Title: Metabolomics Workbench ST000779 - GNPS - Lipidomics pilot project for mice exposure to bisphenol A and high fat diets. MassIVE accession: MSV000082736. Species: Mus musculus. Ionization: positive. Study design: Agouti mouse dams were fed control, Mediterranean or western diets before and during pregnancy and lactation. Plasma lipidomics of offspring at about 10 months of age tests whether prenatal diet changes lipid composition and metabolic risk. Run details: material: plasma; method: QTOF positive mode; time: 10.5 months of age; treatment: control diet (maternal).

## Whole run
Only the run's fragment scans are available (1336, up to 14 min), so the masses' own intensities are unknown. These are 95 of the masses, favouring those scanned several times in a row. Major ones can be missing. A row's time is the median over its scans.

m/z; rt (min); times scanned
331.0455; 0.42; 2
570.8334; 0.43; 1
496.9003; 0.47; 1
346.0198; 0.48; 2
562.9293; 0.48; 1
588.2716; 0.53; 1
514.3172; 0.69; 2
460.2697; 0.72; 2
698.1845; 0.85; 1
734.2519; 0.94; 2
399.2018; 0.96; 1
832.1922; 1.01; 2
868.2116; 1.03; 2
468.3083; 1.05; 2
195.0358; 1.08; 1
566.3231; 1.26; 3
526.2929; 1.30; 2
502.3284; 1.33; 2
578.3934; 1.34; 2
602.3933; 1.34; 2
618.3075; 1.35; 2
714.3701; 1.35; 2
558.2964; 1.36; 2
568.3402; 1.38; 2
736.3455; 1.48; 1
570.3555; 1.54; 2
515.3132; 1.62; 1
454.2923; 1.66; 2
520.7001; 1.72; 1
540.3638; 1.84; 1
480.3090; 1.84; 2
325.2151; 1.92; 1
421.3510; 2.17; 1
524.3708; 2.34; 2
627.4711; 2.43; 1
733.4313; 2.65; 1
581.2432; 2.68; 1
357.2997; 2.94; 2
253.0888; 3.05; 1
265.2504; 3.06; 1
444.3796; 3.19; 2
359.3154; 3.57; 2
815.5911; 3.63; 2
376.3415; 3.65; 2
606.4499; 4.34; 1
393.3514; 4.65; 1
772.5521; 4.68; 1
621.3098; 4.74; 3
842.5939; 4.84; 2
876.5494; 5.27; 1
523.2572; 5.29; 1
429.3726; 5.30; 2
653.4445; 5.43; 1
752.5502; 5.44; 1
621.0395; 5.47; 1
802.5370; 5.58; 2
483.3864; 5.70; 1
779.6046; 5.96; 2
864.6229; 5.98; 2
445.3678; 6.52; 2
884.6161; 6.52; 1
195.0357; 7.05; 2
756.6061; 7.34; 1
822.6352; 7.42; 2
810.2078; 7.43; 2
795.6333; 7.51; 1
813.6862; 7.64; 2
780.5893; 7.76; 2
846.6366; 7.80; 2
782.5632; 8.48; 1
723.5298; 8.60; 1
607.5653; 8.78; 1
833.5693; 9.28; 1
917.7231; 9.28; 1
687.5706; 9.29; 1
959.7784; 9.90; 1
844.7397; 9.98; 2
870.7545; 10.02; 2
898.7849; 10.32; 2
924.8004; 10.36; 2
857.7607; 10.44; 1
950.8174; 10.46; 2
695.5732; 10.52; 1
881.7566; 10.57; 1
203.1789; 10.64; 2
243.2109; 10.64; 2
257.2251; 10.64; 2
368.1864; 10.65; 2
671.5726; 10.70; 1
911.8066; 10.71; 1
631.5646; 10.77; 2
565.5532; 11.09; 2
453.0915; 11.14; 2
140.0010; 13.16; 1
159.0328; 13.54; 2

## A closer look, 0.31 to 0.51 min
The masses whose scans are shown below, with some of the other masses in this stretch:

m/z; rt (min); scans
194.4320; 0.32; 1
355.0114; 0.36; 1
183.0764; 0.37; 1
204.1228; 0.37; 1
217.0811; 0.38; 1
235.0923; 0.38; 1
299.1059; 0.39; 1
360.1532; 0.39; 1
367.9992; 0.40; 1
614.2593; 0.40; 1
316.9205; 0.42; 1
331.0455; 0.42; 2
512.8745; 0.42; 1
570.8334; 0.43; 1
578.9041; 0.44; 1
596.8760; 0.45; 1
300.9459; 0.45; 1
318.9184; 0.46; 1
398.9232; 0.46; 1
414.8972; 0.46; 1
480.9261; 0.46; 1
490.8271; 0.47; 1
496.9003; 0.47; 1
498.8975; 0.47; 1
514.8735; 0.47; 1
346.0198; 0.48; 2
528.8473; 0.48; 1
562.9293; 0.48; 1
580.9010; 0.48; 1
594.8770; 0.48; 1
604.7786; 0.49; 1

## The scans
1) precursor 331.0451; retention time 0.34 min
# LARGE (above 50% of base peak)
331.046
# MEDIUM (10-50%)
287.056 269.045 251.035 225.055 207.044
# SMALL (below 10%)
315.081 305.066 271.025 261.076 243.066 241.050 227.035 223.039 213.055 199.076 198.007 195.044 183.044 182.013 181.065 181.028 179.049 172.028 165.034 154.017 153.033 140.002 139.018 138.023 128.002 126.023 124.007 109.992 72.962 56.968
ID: The ion is best explained as C16H11O8+.
Annotated peaks: 179.049: C13H7O+; 181.065: C13H9O+; 183.044: C12H7O2+; 195.044: C13H7O2+; 199.076: C13H11O2+; 225.055: C14H9O3+; 243.066: C14H11O4+ (loss of C2O4); 269.045: C15H9O5+ (loss of CH2O3); 287.056: C15H11O6+ (loss of CO2); 331.046: C16H11O8+ precursor

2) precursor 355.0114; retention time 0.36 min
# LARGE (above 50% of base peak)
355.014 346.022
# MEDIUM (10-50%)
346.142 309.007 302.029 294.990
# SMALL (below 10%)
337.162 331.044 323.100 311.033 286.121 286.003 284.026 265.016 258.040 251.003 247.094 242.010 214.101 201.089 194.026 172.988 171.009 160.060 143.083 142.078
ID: Mass differences fit CH2O2 to 309.007, C2H4O2 to 294.990. Formula: undetermined. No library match.

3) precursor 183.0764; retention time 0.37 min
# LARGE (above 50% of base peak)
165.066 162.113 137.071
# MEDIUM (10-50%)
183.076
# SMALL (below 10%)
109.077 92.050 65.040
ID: Tentative composition C8H11N2O3+.
Annotated peaks: 137.071: C7H9N2O+ (loss of CH2O2); 165.066: C8H9N2O2+ (loss of H2O); 183.076: C8H11N2O3+ precursor

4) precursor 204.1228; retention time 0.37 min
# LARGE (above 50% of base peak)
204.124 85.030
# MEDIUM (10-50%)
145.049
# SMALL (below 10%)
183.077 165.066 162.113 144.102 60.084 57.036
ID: The ion is C9H18NO4+. This scan alone may not settle the call.

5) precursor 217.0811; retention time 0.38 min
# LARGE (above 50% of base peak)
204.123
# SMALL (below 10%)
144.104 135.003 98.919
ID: The ion is C8H13N2O5+. This scan alone may not settle the call. Much of the strong signal is not assigned to this ion.

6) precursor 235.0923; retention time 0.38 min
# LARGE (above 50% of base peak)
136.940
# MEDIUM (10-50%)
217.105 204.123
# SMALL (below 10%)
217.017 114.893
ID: The ion is C8H15N2O6+. This scan alone may not settle the call. Much of the strong signal is not assigned to this ion.

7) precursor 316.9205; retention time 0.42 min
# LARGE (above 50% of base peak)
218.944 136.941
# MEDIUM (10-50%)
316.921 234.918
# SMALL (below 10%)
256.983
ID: Probably not a sample metabolite as such: salt cluster ion, C4H9O8PNaK2+.

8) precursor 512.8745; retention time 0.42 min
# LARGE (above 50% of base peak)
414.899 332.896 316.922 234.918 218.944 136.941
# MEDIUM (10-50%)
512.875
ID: Likely inorganic or metal-containing ion.

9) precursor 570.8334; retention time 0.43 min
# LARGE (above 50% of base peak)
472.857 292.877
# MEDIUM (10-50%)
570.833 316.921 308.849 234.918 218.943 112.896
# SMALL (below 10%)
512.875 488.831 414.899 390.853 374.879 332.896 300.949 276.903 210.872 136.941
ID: Likely inorganic or metal-containing ion.

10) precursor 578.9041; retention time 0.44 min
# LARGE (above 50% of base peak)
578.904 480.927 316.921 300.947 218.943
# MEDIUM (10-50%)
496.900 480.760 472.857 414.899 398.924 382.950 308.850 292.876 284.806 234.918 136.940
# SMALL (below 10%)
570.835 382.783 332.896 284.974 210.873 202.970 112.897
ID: Likely inorganic or metal-containing ion.

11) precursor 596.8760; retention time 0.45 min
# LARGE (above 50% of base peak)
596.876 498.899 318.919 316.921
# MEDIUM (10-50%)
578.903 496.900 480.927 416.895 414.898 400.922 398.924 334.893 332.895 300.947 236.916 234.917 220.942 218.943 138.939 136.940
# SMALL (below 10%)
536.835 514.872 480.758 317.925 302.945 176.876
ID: Likely inorganic or metal-containing ion.

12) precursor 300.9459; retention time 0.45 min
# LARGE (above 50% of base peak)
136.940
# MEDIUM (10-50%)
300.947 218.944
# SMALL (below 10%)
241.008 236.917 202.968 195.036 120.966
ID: Likely inorganic or metal-containing ion.

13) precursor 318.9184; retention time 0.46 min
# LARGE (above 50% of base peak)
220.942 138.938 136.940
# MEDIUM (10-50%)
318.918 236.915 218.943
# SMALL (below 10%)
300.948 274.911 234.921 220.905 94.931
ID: Likely inorganic or metal-containing ion.

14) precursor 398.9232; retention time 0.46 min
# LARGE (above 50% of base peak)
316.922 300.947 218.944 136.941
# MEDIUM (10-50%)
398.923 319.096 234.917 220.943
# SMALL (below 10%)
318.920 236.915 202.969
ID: Likely inorganic or metal-containing ion.

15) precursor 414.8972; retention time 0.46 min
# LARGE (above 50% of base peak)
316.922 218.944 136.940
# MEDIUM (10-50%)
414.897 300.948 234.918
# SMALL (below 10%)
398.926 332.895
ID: Likely inorganic or metal-containing ion.

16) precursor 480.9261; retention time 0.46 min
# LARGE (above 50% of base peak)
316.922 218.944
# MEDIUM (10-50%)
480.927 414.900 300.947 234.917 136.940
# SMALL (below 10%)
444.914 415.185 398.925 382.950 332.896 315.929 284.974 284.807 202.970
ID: Likely inorganic or metal-containing ion.

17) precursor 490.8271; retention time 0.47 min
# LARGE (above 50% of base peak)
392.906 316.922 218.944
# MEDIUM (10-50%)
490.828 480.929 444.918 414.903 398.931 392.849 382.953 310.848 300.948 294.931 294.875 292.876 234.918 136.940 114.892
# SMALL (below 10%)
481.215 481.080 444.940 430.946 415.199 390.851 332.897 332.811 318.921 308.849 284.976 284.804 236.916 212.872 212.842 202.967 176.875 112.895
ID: Likely inorganic or metal-containing ion.

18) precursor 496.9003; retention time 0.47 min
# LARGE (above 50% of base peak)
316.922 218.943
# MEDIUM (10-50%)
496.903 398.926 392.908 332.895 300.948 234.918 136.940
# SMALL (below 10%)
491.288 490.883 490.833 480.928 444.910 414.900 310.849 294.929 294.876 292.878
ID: Likely inorganic or metal-containing ion.

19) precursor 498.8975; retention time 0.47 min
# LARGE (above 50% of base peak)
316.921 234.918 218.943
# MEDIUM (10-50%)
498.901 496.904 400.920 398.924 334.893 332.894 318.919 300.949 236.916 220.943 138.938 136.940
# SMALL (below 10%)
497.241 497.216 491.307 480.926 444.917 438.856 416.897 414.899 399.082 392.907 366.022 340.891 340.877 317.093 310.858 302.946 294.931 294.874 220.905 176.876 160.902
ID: Likely salt cluster ion.

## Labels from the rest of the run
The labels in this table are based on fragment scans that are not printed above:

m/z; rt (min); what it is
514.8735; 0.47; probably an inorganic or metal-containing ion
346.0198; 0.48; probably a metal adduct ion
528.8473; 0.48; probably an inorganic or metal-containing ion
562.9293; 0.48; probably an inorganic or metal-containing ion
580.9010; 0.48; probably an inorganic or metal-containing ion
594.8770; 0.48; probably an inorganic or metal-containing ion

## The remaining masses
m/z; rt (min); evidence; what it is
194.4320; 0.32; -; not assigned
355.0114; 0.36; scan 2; not assigned
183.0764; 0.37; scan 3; tentatively C8H11N2O3+
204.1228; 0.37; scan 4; probably C9H18NO4+
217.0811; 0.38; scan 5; probably C8H13N2O5+ (the spectrum may be mixed)
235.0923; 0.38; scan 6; probably C8H15N2O6+ (the spectrum may be mixed)
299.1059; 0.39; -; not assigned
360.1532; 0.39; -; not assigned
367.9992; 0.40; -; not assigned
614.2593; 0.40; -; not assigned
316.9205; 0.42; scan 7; probably a salt cluster ion
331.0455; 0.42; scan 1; C16H11O8+
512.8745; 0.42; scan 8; probably an inorganic or metal-containing ion
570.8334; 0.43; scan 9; probably an inorganic or metal-containing ion
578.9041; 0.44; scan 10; probably an inorganic or metal-containing ion
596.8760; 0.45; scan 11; probably an inorganic or metal-containing ion
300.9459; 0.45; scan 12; probably an inorganic or metal-containing ion
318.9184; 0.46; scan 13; probably an inorganic or metal-containing ion
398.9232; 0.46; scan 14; probably an inorganic or metal-containing ion
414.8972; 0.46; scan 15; probably an inorganic or metal-containing ion
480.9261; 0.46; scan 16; probably an inorganic or metal-containing ion
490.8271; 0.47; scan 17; probably an inorganic or metal-containing ion
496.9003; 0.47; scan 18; probably an inorganic or metal-containing ion
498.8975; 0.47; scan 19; probably a salt cluster ion
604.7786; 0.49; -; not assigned